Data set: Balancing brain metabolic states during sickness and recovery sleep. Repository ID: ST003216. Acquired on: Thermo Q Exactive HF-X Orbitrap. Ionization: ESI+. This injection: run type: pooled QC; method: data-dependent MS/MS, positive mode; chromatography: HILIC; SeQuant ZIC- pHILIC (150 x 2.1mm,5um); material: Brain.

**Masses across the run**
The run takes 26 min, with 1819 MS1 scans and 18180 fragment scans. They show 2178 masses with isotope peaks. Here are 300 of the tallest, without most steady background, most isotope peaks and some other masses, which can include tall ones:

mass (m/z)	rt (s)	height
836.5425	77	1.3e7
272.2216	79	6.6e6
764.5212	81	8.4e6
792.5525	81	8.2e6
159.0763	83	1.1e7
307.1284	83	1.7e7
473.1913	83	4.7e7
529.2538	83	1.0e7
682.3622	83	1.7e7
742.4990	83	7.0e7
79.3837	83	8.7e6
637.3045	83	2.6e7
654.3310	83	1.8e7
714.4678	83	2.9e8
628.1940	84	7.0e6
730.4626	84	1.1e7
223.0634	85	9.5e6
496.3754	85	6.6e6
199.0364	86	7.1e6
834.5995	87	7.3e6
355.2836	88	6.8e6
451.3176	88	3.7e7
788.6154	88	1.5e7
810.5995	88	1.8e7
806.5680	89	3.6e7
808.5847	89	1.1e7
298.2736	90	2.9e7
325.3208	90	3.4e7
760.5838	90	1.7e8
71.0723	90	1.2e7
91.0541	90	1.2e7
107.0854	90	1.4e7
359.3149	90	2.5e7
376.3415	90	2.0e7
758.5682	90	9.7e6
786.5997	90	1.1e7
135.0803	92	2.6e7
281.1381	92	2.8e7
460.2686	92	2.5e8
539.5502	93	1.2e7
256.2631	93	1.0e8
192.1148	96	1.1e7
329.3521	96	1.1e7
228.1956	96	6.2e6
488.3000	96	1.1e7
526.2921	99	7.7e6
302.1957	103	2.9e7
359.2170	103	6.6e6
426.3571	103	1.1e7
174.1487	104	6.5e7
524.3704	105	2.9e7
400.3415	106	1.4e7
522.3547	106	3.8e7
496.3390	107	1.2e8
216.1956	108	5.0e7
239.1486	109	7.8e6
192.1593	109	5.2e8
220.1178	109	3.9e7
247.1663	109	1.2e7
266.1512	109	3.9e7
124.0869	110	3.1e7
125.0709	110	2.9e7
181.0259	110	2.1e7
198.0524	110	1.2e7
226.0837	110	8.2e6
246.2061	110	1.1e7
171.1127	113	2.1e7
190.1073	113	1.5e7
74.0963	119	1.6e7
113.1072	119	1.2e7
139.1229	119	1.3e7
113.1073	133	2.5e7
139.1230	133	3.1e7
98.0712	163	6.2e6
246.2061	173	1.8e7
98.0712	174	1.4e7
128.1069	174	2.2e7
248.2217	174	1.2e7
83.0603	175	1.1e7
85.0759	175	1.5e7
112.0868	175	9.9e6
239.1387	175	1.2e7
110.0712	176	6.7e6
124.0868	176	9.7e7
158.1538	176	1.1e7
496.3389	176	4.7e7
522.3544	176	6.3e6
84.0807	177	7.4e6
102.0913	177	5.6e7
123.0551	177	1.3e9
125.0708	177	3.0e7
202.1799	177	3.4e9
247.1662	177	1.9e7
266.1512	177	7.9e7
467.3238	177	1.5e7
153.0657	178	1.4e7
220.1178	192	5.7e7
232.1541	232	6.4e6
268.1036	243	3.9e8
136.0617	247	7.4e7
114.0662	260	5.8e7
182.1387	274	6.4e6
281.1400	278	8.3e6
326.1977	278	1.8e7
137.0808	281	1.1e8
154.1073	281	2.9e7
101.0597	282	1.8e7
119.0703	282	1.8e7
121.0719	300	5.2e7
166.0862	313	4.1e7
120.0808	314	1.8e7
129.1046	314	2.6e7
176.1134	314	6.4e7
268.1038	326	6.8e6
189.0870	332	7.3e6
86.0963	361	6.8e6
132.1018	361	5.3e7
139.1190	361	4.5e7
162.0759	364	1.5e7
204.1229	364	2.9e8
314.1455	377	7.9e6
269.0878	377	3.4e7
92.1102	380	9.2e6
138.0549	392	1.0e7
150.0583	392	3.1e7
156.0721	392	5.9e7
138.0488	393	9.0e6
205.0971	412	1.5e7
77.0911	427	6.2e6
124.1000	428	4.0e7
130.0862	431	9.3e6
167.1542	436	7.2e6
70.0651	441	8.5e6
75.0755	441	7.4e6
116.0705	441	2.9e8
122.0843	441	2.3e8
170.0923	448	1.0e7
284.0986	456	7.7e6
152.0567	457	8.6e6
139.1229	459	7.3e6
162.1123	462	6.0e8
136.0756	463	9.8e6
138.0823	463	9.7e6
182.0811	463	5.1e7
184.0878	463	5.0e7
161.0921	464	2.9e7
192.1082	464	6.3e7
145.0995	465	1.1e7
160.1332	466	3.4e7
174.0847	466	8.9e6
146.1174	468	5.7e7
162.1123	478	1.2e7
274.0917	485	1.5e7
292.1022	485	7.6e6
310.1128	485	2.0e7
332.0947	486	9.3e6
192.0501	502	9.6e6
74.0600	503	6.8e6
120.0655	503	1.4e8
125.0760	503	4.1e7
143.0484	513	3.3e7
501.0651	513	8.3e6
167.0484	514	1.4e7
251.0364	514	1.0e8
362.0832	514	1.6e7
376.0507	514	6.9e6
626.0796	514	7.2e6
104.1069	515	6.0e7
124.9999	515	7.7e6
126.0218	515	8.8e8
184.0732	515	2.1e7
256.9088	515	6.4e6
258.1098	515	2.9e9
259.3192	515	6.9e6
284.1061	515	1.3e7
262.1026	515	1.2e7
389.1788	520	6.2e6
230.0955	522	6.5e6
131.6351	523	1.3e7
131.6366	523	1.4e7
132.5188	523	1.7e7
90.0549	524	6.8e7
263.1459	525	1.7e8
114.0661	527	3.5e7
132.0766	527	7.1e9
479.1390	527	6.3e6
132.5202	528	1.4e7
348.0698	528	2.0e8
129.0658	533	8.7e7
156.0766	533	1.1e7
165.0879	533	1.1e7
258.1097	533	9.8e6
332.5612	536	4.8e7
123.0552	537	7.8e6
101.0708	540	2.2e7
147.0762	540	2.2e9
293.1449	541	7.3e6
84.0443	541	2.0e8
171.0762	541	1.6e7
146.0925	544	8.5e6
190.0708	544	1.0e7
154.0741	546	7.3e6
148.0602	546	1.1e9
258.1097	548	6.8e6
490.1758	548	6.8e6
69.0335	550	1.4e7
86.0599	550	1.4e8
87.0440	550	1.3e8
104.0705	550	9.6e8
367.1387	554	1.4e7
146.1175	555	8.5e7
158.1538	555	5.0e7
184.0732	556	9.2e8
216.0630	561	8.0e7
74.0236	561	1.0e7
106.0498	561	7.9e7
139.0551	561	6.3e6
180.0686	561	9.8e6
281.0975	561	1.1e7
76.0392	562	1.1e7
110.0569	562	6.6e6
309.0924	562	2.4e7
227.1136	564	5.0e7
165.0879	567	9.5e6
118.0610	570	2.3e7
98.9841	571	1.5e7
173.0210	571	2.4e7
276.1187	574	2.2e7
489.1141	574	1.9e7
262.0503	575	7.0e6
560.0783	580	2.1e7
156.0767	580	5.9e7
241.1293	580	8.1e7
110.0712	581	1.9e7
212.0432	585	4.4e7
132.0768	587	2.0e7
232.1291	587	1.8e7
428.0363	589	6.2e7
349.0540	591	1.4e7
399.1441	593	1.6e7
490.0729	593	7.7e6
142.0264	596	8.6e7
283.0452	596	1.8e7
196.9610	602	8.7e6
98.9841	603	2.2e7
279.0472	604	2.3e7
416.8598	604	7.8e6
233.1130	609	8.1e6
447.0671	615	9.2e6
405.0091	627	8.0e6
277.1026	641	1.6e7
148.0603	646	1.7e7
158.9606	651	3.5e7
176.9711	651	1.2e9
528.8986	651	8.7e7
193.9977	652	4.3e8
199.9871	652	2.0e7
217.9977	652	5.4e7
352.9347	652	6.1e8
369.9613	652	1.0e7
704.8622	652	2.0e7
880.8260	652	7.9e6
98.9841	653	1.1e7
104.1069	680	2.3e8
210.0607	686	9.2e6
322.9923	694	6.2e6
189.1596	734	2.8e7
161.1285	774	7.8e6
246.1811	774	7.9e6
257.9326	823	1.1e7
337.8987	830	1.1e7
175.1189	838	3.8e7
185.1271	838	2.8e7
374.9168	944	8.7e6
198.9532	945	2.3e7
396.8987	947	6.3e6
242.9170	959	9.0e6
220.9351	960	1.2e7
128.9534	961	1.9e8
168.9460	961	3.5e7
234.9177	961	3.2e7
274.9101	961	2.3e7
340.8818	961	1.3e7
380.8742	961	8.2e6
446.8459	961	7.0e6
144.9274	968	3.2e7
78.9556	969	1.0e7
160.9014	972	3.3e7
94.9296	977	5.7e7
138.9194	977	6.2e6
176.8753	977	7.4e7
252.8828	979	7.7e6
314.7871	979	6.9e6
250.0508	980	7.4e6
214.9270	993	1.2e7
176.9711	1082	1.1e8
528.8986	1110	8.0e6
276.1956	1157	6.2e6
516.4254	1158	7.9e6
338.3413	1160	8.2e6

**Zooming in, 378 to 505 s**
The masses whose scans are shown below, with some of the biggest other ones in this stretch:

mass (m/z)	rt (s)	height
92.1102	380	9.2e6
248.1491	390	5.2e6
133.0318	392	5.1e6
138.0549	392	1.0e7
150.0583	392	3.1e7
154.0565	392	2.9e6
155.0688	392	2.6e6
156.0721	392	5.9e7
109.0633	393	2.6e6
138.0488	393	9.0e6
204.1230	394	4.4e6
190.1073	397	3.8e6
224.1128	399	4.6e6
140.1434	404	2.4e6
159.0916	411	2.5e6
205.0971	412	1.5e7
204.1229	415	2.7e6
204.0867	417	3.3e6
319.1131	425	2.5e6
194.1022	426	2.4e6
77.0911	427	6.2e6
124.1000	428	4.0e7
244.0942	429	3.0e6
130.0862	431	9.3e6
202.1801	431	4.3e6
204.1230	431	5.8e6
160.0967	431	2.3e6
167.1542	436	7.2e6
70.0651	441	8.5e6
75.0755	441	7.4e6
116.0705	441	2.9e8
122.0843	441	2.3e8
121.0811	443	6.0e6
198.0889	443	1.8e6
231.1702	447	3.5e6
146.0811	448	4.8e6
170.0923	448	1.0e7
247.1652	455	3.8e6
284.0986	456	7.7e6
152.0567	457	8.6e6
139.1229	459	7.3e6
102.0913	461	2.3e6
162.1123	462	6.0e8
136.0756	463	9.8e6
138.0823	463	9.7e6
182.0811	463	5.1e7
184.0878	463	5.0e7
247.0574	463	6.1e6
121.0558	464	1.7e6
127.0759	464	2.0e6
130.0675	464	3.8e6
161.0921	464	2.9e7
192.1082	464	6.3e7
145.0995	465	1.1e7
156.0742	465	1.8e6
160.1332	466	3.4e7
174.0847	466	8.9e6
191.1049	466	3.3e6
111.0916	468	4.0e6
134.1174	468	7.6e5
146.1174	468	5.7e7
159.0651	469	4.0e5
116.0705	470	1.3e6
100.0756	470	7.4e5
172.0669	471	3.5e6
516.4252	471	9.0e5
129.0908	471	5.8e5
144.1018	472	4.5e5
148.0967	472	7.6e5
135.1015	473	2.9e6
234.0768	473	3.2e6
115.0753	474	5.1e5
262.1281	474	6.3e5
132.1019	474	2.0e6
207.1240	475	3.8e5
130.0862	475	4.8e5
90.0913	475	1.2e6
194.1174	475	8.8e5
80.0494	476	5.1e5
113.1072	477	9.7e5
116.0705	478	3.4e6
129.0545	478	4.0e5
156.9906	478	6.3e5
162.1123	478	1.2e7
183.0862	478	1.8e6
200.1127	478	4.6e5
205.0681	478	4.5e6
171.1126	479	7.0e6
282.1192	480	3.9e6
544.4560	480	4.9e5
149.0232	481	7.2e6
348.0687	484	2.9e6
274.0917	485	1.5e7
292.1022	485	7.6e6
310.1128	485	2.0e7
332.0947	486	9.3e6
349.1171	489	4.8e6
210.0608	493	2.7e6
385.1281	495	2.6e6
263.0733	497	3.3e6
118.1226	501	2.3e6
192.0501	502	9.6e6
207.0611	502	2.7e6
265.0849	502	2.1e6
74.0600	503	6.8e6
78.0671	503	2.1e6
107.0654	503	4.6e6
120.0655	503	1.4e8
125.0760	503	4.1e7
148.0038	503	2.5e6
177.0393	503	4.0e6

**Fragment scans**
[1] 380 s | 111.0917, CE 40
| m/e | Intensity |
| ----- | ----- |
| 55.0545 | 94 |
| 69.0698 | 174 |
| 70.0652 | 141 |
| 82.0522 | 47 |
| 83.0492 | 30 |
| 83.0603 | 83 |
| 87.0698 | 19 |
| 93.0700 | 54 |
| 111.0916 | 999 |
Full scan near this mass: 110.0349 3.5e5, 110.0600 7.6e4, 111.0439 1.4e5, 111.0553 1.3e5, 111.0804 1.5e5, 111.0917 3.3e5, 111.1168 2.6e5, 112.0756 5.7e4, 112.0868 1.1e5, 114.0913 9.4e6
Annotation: Composition C6H11N2+; not identified further. (p = 1.00).
Peak assignments: 111.0916 precursor | 83.0603 C4H7N2+ | 70.0652 C4H8N+ | 69.0698 C5H9+ | 55.0545 C4H7+

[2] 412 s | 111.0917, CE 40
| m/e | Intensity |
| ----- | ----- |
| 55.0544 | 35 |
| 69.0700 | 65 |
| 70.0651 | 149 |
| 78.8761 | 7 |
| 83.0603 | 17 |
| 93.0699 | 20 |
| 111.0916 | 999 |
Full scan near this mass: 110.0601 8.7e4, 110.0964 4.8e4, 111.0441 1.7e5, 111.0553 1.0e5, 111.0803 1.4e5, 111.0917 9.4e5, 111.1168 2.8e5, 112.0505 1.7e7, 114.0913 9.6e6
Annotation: Composition C6H11N2+; not identified further. (p = 1.00).
Peak assignments: 111.0916 precursor | 83.0603 C4H7N2+ | 70.0651 C4H8N+ | 69.0700 C5H9+ | 55.0544 C4H7+

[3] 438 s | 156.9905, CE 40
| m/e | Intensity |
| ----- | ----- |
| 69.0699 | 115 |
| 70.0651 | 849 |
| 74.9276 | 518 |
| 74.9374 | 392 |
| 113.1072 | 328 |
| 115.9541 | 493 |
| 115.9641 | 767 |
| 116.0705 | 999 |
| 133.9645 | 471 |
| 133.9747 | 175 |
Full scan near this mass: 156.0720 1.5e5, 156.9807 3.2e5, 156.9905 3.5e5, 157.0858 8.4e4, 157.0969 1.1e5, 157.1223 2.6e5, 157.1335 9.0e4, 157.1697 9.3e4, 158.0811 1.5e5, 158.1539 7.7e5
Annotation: Likely inorganic or metal-containing ion. This scan alone may not settle the call. (p = 0.78) The spectrum may be mixed.

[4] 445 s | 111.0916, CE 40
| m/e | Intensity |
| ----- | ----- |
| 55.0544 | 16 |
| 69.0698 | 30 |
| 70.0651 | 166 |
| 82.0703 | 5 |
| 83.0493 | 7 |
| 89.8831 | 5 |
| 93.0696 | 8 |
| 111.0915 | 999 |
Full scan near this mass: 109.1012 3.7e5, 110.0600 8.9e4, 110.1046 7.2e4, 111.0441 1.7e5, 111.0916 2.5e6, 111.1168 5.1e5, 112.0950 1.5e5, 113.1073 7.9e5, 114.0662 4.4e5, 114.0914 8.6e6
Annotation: Composition C6H11N2+; not identified further. (p = 1.00).
Peak assignments: 111.0915 precursor | 70.0651 C4H8N+ | 69.0698 C5H9+ | 55.0544 C4H7+

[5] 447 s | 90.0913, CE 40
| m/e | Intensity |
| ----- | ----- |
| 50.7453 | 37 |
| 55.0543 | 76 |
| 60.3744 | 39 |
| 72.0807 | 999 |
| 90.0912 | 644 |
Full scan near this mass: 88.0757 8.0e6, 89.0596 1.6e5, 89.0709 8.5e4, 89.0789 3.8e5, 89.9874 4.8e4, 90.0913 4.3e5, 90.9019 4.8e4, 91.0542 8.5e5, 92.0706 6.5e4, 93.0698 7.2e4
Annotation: Composition C4H12NO+; not identified further. (p = 1.00). Class: Organonitrogen compounds. Possibly formed in the source.
Peak assignments: 90.0912 precursor | 72.0807 C4H10N+ | 55.0543 C4H7+

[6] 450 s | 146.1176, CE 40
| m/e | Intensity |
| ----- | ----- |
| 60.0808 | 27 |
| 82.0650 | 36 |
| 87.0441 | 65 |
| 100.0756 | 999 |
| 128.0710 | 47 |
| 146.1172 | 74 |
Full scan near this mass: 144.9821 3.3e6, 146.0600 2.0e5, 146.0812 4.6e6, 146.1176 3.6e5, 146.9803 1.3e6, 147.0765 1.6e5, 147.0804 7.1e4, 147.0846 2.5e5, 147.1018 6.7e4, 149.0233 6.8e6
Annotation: Composition C7H16NO2+; not identified further. (p = 1.00).
Peak assignments: 146.1172 precursor | 100.0756 C5H10NO+ | 87.0441 C4H7O2+
Possible structures for C7H16NO2 [M]+ (probability): Acetylcholine, CC(=O)OCC[N+](C)(C)C (0.20) | Deoxycarnitine, C[N+](C)(C)CCCC(=O)O (0.13) | other (0.67)

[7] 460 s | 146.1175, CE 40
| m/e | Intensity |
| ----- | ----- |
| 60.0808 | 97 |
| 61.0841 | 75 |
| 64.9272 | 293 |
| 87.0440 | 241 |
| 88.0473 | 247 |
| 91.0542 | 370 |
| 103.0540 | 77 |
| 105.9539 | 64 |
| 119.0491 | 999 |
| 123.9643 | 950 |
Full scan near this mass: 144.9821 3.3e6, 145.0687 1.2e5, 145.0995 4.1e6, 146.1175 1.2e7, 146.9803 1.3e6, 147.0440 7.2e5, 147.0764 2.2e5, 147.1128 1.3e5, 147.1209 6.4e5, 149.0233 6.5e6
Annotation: Composition C7H16NO2+; not identified further. Much of the strong signal is not assigned to this ion.

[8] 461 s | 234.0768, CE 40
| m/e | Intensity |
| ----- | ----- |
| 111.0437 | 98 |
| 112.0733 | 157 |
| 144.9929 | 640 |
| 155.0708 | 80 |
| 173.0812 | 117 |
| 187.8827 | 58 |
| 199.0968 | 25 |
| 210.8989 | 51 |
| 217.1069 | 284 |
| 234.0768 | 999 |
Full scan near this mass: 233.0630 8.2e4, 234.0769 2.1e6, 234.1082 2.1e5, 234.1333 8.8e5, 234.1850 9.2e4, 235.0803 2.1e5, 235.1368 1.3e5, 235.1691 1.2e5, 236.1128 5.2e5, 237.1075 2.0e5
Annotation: Likely formula C7H17NO4S ([M+Na]+, ion C7H17NNaO4S+). (p = 0.74).
Peak assignments: 234.0768 precursor | 144.9929 C3H6NaO3S+ | 112.0733 C4H11NNaO+ | 111.0437 C6H7O2+
Possible structures for C7H17NO4S [M+Na]+ (probability): C[N+](C)(CCO)CCCS(=O)(=O)[O-] (0.35) | other (0.65)

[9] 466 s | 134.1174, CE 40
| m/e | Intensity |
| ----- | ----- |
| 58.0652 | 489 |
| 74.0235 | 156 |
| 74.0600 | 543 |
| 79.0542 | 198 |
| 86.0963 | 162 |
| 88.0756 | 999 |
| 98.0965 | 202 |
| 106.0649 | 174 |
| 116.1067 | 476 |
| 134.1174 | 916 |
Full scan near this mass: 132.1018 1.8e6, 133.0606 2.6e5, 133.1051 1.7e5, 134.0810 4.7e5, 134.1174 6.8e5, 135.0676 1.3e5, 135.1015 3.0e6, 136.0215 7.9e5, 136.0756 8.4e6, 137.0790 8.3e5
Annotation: Likely formula C6H15NO2 ([M+H]+, ion C6H16NO2+). (p = 0.85).
Peak assignments: 134.1174 precursor | 116.1067 C6H14NO+ | 98.0965 C6H12N+ | 88.0756 C4H10NO+ | 86.0963 C5H12N+ | 74.0600 C3H8NO+ | 58.0652 C3H8N+
Possible structures for C6H15NO2 [M+H]+ (probability): Ethyl diethanolamine, CCN(CCO)CCO (0.10) | Diisopropanolamine, CC(O)CNCC(C)O (0.07) | 3-(3-hydroxypropylamino)propan-1-ol, OCCCNCCCO (0.05) | other (0.78)

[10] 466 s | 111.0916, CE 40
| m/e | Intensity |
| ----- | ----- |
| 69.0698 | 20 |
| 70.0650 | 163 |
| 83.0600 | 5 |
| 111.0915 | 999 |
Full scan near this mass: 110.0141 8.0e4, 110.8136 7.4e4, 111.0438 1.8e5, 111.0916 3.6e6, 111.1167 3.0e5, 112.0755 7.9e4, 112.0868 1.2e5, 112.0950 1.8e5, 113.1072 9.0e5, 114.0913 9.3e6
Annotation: Composition C6H11N2+; not identified further. (p = 0.99).
Peak assignments: 111.0915 precursor | 70.0650 C4H8N+ | 69.0698 C5H9+

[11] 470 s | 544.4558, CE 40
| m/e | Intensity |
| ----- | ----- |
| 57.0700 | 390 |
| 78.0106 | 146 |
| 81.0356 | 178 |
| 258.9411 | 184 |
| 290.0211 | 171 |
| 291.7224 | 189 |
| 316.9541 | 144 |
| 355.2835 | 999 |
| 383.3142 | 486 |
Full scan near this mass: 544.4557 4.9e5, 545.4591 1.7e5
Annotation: Likely formula C31H58O6 ([M+NH4]+, ion C31H62NO6+). (p = 0.94).
Peak assignments: 383.3142 C23H43O4+ | 355.2835 C21H39O4+ | 57.0700 C4H9+

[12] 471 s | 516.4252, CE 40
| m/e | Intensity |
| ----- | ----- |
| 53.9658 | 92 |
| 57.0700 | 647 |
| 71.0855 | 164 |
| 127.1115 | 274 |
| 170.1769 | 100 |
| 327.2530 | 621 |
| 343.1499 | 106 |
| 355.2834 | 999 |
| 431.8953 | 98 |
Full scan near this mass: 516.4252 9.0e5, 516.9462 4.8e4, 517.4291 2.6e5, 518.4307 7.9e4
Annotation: Composition C29H58NO6+; not identified further. (p = 1.00).
Peak assignments: 355.2834 C21H39O4+ | 327.2530 C19H35O4+ | 127.1115 C8H15O+ | 71.0855 C5H11+ | 57.0700 C4H9+

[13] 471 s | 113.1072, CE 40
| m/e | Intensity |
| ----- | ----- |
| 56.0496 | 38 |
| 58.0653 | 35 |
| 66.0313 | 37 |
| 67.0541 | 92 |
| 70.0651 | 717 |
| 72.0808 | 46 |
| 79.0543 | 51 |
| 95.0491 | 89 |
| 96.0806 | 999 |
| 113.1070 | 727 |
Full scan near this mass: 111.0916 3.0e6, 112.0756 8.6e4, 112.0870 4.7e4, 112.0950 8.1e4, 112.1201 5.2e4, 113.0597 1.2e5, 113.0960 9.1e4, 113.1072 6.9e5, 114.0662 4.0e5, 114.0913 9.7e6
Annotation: Composition C6H13N2+; not identified further. (p = 1.00).
Peak assignments: 113.1070 precursor | 96.0806 C6H10N+ | 72.0808 C4H10N+ | 70.0651 C4H8N+ | 67.0541 C5H7+

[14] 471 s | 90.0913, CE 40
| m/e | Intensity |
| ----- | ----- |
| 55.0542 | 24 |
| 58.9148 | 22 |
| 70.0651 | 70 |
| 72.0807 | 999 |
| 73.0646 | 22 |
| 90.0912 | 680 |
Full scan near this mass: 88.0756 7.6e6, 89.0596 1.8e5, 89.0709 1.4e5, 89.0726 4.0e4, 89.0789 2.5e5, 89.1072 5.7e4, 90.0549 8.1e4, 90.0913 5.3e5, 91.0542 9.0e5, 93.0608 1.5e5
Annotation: Composition C4H12NO+; not identified further. (p = 1.00). Class: Organonitrogen compounds. Possibly formed in the source.
Peak assignments: 90.0912 precursor | 72.0807 C4H10N+

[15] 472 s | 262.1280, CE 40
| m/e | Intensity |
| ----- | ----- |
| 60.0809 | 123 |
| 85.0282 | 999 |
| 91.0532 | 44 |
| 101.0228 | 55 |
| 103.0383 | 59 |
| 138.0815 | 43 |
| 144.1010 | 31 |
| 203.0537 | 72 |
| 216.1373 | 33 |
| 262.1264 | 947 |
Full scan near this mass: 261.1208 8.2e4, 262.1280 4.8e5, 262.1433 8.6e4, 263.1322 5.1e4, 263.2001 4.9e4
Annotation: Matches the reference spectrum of CAR 4:1;O2: C11H19NO6, ion [M+H]+.
Peak assignments: 262.1264 precursor | 144.1010 C7H14NO2+ | 103.0383 C4H7O3+ | 101.0228 C4H5O3+ | 85.0282 C4H5O2+ | 60.0809 C3H10N+

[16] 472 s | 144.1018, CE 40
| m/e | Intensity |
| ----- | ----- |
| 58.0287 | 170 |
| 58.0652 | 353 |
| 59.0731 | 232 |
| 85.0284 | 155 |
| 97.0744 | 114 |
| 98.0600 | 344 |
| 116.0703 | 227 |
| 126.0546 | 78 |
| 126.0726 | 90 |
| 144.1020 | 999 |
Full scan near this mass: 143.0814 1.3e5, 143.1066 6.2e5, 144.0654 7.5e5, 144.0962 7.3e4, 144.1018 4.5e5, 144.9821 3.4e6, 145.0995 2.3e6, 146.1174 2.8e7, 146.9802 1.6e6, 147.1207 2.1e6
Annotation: Composition C7H14NO2+; not identified further. (p = 1.00).
Peak assignments: 144.1020 precursor | 116.0703 C5H10NO2+ | 98.0600 C5H8NO+ | 85.0284 C4H5O2+ | 58.0652 C3H8N+ | 58.0287 C2H4NO+
Possible structures for C7H14NO2 [M]+ (probability): 4-(trimethylammonio)but-2-enoate, C[N+](C)(C)CC=CC(=O)O (0.13) | other (0.87)

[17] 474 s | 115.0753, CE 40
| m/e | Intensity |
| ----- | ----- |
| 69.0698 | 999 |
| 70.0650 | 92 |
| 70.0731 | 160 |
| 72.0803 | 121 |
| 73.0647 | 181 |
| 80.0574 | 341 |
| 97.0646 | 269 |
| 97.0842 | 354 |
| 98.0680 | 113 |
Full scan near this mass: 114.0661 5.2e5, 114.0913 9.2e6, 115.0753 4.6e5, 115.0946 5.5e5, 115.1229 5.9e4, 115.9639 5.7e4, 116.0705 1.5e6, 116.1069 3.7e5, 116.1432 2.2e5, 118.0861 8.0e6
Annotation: Likely formula C6H10O2 ([M+H]+, ion C6H11O2+). (p = 1.00).
Peak assignments: 97.0646 C6H9O+ | 73.0647 C4H9O+ | 69.0698 C5H9+
Possible structures for C6H10O2 [M+H]+ (probability): Caprolactone, O=C1CCCCCO1 (0.26) | Hexane-2,5-dione, CC(=O)CCC(C)=O (0.04) | Gamma-Caprolactone, CCC1CCC(=O)O1 (0.04) | 3,4-hexanedione, CCC(=O)C(=O)CC (0.04) | other (0.62)

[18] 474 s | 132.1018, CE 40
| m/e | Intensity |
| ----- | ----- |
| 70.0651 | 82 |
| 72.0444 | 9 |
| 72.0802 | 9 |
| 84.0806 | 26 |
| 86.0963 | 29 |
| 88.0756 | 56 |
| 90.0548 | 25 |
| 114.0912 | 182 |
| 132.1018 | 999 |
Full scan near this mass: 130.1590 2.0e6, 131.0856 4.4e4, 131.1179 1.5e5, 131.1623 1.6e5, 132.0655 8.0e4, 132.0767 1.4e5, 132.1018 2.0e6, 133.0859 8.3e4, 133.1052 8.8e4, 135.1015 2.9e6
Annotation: Formula C6H13NO2, ion [M+H]+. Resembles 4-(2-Hydroxyethyl)morpholine (N1(CCO)CCOCC1) but not peak for peak; possibly an isomer.
Peak assignments: 132.1018 precursor | 114.0912 C6H12NO+ | 88.0756 C4H10NO+ | 86.0963 C5H12N+ | 84.0806 C5H10N+ | 70.0651 C4H8N+

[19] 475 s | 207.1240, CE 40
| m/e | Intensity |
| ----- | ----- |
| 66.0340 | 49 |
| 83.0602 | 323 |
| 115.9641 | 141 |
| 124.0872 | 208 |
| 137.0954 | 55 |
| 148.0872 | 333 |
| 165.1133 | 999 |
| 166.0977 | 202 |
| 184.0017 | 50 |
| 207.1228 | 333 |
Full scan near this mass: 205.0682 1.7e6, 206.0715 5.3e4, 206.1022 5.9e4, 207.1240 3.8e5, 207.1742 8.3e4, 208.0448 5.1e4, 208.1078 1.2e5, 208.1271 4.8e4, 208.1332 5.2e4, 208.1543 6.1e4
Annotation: Composition C10H15N4O+; not identified further. (p = 0.95).
Peak assignments: 207.1228 precursor | 166.0977 C8H12N3O+ | 165.1133 C8H13N4+ | 148.0872 C8H10N3+ | 124.0872 C6H10N3+ | 83.0602 C4H7N2+ | 66.0340 C4H4N+

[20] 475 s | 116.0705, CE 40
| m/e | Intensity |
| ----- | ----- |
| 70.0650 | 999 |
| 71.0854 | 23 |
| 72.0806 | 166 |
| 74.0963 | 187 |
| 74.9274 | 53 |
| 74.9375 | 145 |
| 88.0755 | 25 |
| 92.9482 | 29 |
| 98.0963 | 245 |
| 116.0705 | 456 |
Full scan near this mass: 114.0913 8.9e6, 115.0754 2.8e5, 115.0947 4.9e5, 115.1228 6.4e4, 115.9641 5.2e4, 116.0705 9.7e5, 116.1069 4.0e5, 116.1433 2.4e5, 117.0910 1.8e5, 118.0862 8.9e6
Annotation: Composition C5H10NO2+; not identified further. (p = 1.00). Class: Carboxylic acids and derivatives. Possibly formed in the source.
Peak assignments: 116.0705 precursor | 72.0806 C4H10N+ | 70.0650 C4H8N+

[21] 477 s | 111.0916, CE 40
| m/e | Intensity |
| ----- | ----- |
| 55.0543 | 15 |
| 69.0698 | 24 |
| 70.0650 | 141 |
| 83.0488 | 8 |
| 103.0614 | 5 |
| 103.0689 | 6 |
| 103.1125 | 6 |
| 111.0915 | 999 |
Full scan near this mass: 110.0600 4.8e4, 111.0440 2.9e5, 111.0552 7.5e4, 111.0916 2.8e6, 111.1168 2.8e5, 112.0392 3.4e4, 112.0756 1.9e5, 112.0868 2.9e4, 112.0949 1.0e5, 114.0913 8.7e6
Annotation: Composition C6H11N2+; not identified further. (p = 1.00).
Peak assignments: 111.0915 precursor | 70.0650 C4H8N+ | 69.0698 C5H9+ | 55.0543 C4H7+

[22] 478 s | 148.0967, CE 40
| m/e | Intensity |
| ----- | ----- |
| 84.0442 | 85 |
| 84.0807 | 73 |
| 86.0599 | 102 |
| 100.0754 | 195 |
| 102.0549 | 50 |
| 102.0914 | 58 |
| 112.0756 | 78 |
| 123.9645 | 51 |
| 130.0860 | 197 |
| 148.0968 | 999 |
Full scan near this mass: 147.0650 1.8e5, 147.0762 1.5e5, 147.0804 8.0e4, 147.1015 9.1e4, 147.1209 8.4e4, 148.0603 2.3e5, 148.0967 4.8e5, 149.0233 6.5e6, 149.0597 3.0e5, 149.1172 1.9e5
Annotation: Composition C6H14NO3+; not identified further. (p = 1.00).
Peak assignments: 148.0968 precursor | 130.0860 C6H12NO2+ | 112.0756 C6H10NO+ | 102.0914 C5H12NO+ | 102.0549 C4H8NO2+ | 100.0754 C5H10NO+ | 86.0599 C4H8NO+ | 84.0807 C5H10N+ | 84.0442 C4H6NO+

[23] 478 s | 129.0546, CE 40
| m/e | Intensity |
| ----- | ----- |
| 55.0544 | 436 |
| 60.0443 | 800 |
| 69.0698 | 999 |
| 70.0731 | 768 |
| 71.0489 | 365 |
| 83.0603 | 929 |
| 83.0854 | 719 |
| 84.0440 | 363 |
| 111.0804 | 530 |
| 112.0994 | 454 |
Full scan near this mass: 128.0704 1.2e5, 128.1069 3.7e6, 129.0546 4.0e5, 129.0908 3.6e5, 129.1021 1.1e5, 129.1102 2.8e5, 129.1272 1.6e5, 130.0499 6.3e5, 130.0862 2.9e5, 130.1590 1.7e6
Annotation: Mass differences fit C2H2O3 to 55.0544. Fragments with one fitting formula: 84.0440 C4H6NO+, 83.0603 C4H7N2+, 71.0489 C4H7O+, 69.0698 C5H9+, 60.0443 C2H6NO+, 55.0544 C4H7+. Commonly read as 84.0440 (glutamate or glutamine fragment), though other structures fit. No formula scored well. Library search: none. The spectrum may be mixed.

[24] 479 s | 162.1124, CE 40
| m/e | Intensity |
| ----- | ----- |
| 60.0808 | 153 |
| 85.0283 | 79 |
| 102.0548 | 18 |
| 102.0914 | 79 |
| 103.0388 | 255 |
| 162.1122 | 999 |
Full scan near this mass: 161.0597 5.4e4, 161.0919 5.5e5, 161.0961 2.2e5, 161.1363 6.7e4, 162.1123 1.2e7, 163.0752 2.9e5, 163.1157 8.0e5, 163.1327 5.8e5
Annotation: Composition C7H16NO3+; not identified further. (p = 1.00).
Peak assignments: 162.1122 precursor | 103.0388 C4H7O3+ | 102.0914 C5H12NO+ | 102.0548 C4H8NO2+ | 85.0283 C4H5O2+ | 60.0808 C3H10N+

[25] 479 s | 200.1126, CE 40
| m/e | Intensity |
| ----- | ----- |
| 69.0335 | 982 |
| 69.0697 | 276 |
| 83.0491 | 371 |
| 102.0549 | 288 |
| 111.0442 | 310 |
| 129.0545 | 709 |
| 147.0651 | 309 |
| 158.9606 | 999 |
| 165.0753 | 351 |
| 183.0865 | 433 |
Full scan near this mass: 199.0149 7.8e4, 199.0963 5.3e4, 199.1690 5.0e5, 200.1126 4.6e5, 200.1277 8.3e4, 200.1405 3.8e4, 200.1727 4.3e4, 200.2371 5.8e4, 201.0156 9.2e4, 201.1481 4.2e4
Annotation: Composition C6H18NO6+; not identified further. (p = 1.00).
Peak assignments: 183.0865 C6H15O6+ | 165.0753 C6H13O5+ | 147.0651 C6H11O4+ | 129.0545 C6H9O3+ | 111.0442 C6H7O2+ | 83.0491 C5H7O+ | 69.0697 C5H9+ | 69.0335 C4H5O+

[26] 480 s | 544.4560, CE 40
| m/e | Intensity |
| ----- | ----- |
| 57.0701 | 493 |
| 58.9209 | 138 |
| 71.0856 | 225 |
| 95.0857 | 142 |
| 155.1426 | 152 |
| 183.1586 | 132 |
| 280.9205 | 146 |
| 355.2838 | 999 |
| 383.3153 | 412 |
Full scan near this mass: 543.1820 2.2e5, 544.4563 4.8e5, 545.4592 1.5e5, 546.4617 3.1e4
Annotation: Likely formula C31H58O6 ([M+NH4]+, ion C31H62NO6+). (p = 0.95). Class: Glycerolipids.
Peak assignments: 383.3153 C23H43O4+ | 355.2838 C21H39O4+ | 155.1426 C10H19O+ | 95.0857 C7H11+ | 71.0856 C5H11+ | 57.0701 C4H9+

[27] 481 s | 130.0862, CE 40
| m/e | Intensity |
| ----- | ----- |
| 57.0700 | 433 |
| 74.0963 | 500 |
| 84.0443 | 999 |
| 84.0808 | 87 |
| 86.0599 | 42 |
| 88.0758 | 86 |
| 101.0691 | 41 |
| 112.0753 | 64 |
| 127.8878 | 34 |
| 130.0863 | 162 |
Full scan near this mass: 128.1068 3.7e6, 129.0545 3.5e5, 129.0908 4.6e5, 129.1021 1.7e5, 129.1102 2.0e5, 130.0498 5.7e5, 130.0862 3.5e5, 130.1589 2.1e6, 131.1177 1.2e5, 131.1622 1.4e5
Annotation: Likely formula C6H11NO2 ([M+H]+, ion C6H12NO2+). (p = 0.90).
Peak assignments: 130.0863 precursor | 112.0753 C6H10NO+ | 88.0758 C4H10NO+ | 86.0599 C4H8NO+ | 84.0808 C5H10N+ | 84.0443 C4H6NO+ | 74.0963 C4H12N+ | 57.0700 C4H9+
Possible structures for C6H11NO2 [M+H]+ (probability): Pipecolic acid, O=C(O)C1CCCCN1 (0.36) | N-(2-methylpropyl)-2-oxoacetamide, CC(C)CNC(=O)C=O (0.04) | other (0.60)

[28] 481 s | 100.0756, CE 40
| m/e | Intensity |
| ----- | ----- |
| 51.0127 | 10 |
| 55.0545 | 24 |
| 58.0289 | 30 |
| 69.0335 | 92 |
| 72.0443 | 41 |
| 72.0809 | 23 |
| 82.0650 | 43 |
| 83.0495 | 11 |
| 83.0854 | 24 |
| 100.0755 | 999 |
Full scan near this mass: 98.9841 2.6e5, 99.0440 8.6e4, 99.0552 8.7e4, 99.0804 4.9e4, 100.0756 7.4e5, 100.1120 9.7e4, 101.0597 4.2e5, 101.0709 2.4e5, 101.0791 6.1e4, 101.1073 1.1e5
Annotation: Composition C5H10NO+; not identified further. (p = 0.99).
Peak assignments: 100.0755 precursor | 83.0495 C5H7O+ | 82.0650 C5H8N+ | 72.0809 C4H10N+ | 72.0443 C3H6NO+ | 69.0335 C4H5O+ | 58.0289 C2H4NO+ | 55.0545 C4H7+

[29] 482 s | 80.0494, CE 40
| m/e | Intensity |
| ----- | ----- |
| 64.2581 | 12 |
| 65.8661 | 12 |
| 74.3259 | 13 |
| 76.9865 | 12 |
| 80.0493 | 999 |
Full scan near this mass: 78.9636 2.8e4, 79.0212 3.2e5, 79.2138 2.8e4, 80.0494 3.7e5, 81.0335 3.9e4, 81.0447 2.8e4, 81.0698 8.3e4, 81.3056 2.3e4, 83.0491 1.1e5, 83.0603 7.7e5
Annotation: Composition C5H6N+; not identified further. Possibly formed in the source.

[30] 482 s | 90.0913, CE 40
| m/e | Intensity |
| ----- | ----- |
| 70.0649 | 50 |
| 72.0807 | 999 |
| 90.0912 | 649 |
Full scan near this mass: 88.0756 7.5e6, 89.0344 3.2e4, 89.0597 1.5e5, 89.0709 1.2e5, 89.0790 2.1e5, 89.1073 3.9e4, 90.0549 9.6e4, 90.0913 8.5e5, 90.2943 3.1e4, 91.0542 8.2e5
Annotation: Composition C4H12NO+; not identified further. (p = 1.00). Class: Organonitrogen compounds. Possibly formed in the source.
Peak assignments: 90.0912 precursor | 72.0807 C4H10N+

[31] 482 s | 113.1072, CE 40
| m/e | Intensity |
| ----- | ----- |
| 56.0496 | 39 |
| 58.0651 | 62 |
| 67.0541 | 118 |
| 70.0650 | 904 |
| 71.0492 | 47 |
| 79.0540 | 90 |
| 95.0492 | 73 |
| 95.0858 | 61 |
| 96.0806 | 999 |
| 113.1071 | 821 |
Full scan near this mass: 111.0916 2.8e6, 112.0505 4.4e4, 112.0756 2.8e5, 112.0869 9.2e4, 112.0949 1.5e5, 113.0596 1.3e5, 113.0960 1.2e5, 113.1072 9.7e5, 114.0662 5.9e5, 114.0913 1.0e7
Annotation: Composition C6H13N2+; not identified further. (p = 1.00).
Peak assignments: 113.1071 precursor | 96.0806 C6H10N+ | 70.0650 C4H8N+ | 67.0541 C5H7+ | 58.0651 C3H8N+

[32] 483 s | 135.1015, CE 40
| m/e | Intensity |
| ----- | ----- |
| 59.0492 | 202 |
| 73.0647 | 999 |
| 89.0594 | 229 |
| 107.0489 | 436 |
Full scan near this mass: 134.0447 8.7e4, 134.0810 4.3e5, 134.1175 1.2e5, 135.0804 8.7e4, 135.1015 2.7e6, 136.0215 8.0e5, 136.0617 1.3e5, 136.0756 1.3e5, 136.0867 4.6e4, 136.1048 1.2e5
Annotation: Tentatively 2-(2-Ethoxyethoxy)ethanol, CCOCCOCCO or a related isomer (C6H14O3, [M+H]+). (p = 0.52). Class: Organooxygen compounds.
Peak assignments: 89.0594 C4H9O2+ | 73.0647 C4H9O+ | 59.0492 C3H7O+
Possible structures for C6H14O3 [M+H]+ (probability): 2-(2-Ethoxyethoxy)ethanol, CCOCCOCCO (0.46) | other (0.54)

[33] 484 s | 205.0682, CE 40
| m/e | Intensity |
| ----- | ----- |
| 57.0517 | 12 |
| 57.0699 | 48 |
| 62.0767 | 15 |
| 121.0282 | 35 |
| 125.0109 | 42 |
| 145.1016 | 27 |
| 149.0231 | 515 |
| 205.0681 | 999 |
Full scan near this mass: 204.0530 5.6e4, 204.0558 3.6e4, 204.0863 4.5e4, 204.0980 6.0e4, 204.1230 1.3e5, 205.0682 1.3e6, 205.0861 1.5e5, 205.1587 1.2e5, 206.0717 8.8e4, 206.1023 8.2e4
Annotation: Appears at about the same time as scan 25, and the two masses fit one molecule, C6H14O6, as [M+NH4]+ there and [M+Na]+ here. The ion is then C6H14NaO6+.

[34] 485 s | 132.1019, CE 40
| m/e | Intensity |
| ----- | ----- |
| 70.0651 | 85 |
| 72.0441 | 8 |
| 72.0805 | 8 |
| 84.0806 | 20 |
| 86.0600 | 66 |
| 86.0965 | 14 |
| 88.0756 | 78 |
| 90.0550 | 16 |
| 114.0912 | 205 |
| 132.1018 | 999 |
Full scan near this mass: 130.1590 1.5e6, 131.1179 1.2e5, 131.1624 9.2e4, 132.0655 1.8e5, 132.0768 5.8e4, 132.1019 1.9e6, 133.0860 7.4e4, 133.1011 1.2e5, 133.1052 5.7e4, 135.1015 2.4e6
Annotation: Level 3: C6H13NO2 | [M+H]+ | 4-(2-Hydroxyethyl)morpholine or isomer | OCCN1CCOCC1.
Peak assignments: 132.1018 precursor | 114.0912 C6H12NO+ | 88.0756 C4H10NO+ | 86.0965 C5H12N+ | 84.0806 C5H10N+ | 70.0651 C4H8N+

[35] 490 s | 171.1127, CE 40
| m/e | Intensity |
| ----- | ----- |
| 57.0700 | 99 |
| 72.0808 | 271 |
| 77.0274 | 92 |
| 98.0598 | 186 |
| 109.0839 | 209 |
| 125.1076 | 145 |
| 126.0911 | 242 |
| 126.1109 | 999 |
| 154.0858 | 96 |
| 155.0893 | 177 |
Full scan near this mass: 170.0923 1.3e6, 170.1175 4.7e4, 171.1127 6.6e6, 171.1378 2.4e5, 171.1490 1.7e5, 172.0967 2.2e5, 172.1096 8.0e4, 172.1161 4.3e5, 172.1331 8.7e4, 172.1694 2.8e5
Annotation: Likely formula C8H14N2O2 ([M+H]+, ion C8H15N2O2+). Much of the strong signal is not assigned to this ion.

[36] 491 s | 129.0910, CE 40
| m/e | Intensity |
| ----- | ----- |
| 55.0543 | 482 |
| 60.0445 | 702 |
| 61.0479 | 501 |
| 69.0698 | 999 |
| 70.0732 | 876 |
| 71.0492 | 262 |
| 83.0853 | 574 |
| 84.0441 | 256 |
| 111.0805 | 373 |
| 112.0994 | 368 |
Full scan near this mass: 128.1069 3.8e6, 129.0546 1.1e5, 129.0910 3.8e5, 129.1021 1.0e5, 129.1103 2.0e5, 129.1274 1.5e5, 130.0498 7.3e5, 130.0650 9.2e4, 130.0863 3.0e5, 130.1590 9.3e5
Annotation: Likely formula C7H12O2 ([M+H]+, ion C7H13O2+). The spectrum may be mixed.

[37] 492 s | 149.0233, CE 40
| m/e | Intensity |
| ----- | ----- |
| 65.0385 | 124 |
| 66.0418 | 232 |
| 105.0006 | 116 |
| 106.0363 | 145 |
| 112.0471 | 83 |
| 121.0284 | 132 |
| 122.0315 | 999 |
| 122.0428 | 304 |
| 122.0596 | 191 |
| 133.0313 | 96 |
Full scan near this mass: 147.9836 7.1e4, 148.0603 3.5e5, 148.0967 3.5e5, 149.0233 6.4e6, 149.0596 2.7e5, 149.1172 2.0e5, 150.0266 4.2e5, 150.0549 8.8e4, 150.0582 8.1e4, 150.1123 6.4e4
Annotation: Best ion formula, uncertain: C8H5O3+. Much of the strong signal is not assigned to this ion.

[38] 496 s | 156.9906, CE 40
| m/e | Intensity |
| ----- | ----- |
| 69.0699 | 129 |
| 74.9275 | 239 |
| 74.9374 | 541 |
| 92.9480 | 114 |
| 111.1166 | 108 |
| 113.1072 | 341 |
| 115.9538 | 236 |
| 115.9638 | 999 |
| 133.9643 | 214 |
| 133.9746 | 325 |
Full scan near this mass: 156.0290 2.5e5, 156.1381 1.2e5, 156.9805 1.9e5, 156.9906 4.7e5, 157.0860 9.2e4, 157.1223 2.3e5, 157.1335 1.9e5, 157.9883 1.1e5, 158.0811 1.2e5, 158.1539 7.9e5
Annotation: Likely inorganic or metal-containing ion. This scan alone may not settle the call. (p = 0.78) The spectrum may be mixed.

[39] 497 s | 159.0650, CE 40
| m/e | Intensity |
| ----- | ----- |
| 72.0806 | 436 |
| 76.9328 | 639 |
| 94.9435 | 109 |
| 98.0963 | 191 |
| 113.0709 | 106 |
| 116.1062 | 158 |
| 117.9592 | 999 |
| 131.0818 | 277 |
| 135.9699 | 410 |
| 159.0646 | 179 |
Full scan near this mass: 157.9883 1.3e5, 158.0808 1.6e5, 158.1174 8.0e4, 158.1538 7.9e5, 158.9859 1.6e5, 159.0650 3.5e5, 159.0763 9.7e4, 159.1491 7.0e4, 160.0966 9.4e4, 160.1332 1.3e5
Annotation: Likely inorganic or metal-containing ion. (p = 0.80) The spectrum may be mixed.

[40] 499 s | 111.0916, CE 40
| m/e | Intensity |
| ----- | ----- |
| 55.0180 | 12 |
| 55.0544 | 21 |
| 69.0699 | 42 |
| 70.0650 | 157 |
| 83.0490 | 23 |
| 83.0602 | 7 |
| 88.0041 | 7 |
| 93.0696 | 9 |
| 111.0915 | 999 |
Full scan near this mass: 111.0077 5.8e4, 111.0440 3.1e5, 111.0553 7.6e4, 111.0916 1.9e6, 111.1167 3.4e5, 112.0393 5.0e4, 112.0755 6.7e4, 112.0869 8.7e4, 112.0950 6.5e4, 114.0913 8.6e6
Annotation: Composition C6H11N2+; not identified further. (p = 1.00).
Peak assignments: 111.0915 precursor | 83.0602 C4H7N2+ | 70.0650 C4H8N+ | 69.0699 C5H9+ | 55.0544 C4H7+

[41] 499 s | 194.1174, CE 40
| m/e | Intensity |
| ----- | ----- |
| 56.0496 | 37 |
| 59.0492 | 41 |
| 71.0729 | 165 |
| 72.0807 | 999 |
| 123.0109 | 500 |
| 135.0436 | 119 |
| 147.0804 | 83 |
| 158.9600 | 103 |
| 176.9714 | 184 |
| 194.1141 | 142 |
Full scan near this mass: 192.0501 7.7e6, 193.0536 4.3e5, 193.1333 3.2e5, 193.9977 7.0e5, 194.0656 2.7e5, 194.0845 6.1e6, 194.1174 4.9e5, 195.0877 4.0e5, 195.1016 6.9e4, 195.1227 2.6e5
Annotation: Fragments with one fitting formula: 72.0807 C4H10N+. No formula scored well. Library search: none. The spectrum may be mixed.

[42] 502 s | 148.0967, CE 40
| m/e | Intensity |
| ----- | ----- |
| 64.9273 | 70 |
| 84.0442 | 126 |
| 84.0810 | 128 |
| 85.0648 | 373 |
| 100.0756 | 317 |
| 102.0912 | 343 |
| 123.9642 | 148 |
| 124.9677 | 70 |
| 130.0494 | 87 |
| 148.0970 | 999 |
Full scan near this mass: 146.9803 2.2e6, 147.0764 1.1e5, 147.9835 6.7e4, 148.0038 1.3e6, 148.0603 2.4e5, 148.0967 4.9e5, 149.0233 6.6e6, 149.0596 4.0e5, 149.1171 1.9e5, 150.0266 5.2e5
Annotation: Composition C6H14NO3+; not identified further. (p = 1.00). Class: Carboxylic acids and derivatives.
Peak assignments: 148.0970 precursor | 102.0912 C5H12NO+ | 100.0756 C5H10NO+ | 85.0648 C5H9O+ | 84.0810 C5H10N+ | 84.0442 C4H6NO+

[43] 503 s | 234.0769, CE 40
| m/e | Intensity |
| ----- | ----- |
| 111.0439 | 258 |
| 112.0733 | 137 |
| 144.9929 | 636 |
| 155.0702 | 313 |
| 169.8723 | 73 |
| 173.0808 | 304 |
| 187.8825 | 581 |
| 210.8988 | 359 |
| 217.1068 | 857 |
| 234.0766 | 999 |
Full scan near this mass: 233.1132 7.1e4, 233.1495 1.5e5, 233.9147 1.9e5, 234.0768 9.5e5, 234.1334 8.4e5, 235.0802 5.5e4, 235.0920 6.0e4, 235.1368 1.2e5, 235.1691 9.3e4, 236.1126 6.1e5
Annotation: Likely formula C7H17NO4S ([M+Na]+, ion C7H17NNaO4S+). The spectrum may be mixed.

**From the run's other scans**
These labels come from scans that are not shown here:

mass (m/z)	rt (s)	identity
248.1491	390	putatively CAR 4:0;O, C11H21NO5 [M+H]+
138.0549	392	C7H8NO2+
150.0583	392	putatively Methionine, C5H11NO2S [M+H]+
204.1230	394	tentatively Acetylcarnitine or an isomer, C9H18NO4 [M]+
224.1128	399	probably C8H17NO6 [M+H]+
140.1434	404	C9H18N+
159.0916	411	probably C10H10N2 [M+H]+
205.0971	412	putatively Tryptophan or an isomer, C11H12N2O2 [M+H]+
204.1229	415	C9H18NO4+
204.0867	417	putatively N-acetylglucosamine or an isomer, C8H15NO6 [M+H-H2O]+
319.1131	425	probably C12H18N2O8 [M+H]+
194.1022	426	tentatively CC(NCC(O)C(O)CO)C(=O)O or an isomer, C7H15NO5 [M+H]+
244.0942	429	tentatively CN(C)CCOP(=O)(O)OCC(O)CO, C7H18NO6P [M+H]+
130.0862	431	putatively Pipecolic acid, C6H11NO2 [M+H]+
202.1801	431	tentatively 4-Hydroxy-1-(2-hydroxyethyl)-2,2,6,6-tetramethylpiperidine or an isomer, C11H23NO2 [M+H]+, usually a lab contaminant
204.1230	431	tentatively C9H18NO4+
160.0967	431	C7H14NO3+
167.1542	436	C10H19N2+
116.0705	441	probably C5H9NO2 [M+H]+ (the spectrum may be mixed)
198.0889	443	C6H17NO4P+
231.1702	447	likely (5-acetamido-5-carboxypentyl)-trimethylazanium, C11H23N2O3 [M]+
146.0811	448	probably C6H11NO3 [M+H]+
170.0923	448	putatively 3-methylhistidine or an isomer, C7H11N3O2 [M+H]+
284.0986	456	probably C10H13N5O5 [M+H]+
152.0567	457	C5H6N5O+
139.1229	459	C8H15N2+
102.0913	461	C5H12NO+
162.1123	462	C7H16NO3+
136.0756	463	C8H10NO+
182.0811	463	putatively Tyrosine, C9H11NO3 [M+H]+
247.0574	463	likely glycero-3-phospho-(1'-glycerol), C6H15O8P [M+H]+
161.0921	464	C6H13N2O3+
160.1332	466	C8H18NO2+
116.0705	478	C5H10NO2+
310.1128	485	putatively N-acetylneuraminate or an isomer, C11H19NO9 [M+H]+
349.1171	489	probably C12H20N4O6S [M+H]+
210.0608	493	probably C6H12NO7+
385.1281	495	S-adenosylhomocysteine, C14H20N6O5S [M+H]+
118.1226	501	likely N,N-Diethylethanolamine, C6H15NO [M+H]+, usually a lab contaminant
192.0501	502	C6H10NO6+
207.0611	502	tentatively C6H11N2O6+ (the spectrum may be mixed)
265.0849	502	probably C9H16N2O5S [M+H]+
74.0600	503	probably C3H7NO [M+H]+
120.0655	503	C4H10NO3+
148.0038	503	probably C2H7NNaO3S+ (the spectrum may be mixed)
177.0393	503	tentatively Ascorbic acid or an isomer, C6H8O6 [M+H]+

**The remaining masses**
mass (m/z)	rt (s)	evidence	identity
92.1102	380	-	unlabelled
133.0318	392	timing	probably [M+H-NH3]+ of the molecule that gives 150.0583 (putatively Methionine)
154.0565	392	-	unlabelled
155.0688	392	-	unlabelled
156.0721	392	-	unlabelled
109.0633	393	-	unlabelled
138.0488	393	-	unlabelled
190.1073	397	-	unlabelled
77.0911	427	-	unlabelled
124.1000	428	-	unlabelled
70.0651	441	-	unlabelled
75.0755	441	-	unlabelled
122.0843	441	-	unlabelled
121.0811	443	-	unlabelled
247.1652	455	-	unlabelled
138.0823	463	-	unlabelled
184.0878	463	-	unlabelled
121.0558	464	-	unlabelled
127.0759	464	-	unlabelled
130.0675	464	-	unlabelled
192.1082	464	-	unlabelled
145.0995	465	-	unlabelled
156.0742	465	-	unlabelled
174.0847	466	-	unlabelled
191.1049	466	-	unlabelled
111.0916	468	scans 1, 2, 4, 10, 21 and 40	C6H11N2+
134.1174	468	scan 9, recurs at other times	probably C6H15NO2 [M+H]+ (perhaps background, or a peak's tail)
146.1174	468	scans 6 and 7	C7H16NO2+
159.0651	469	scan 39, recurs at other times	probably an inorganic or metal-containing ion (perhaps background, or a peak's tail)
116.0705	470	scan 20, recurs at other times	C5H10NO2+ (perhaps background, or a peak's tail)
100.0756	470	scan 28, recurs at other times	C5H10NO+ (perhaps background, or a peak's tail)
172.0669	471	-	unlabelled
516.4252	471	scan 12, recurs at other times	C29H58NO6+ (perhaps background, or a peak's tail)
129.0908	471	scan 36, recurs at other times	probably C7H12O2 [M+H]+ (the spectrum may be mixed) (perhaps background, or a peak's tail)
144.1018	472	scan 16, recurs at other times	C7H14NO2+ (perhaps background, or a peak's tail)
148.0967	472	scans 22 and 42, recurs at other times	C6H14NO3+ (perhaps background, or a peak's tail)
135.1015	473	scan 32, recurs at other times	tentatively 2-(2-Ethoxyethoxy)ethanol or an isomer, C6H14O3 [M+H]+, usually a lab contaminant (perhaps background, or a peak's tail)
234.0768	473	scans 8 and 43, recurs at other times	probably C7H17NO4S [M+Na]+ (perhaps background, or a peak's tail)
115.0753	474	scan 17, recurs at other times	probably C6H10O2 [M+H]+ (perhaps background, or a peak's tail)
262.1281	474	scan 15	putatively CAR 4:1;O2, C11H19NO6 [M+H]+
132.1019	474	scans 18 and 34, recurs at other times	tentatively 4-(2-Hydroxyethyl)morpholine or an isomer, C6H13NO2 [M+H]+, usually a lab contaminant (perhaps background, or a peak's tail)
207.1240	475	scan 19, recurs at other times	C10H15N4O+ (perhaps background, or a peak's tail)
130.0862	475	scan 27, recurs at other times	probably C6H11NO2 [M+H]+ (perhaps background, or a peak's tail)
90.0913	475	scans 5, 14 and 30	C4H12NO+
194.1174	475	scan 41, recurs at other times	unlabelled (perhaps background, or a peak's tail)
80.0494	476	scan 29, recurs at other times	probably C5H6N+ (perhaps background, or a peak's tail)
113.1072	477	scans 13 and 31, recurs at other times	C6H13N2+ (perhaps background, or a peak's tail)
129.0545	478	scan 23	unlabelled
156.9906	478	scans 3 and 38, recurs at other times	probably an inorganic or metal-containing ion (perhaps background, or a peak's tail)
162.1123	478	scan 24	C7H16NO3+
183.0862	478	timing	probably [M+H]+ of the molecule that gives 205.0681 (C6H14O6)
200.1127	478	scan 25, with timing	probably [M+NH4]+ of the molecule that gives 205.0681 (C6H14O6)
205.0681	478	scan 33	probably C6H14NaO6+, which with 183.0862 and 200.1127 fits [M+Na]+ of C6H14O6
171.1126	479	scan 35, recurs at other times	probably C8H14N2O2 [M+H]+ (the spectrum may be mixed) (perhaps background, or a peak's tail)
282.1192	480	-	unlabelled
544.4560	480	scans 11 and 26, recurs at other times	probably C31H58O6 [M+NH4]+ (perhaps background, or a peak's tail)
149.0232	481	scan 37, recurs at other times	tentatively C8H5O3+ (the spectrum may be mixed) (perhaps background, or a peak's tail)
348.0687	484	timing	probably [M+K]+ of the molecule that gives 310.1128 (putatively N-acetylneuraminate or an isomer)
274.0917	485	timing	probably [M+H-2H2O]+ of the molecule that gives 310.1128 (putatively N-acetylneuraminate or an isomer)
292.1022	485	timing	probably [M+H-H2O]+ of the molecule that gives 310.1128 (putatively N-acetylneuraminate or an isomer)
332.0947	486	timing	probably [M+Na]+ of the molecule that gives 310.1128 (putatively N-acetylneuraminate or an isomer)
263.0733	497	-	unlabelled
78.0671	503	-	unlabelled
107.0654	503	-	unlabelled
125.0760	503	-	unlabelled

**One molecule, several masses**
- At 392 s, 2 masses probably come from one molecule, putatively Methionine (C5H11NO2S): 150.0583 [M+H]+ and 133.0318 [M+H-NH3]+.
- At 478 s, 3 masses probably come from one molecule, C6H14O6: 205.0681 [M+Na]+, 183.0862 [M+H]+ and 200.1127 [M+NH4]+.
- At 485 s, 5 masses probably come from one molecule, putatively N-acetylneuraminate or an isomer (C11H19NO9): 310.1128 [M+H]+, 332.0947 [M+Na]+, 348.0687 [M+K]+, 292.1022 [M+H-H2O]+ and 274.0917 [M+H-2H2O]+.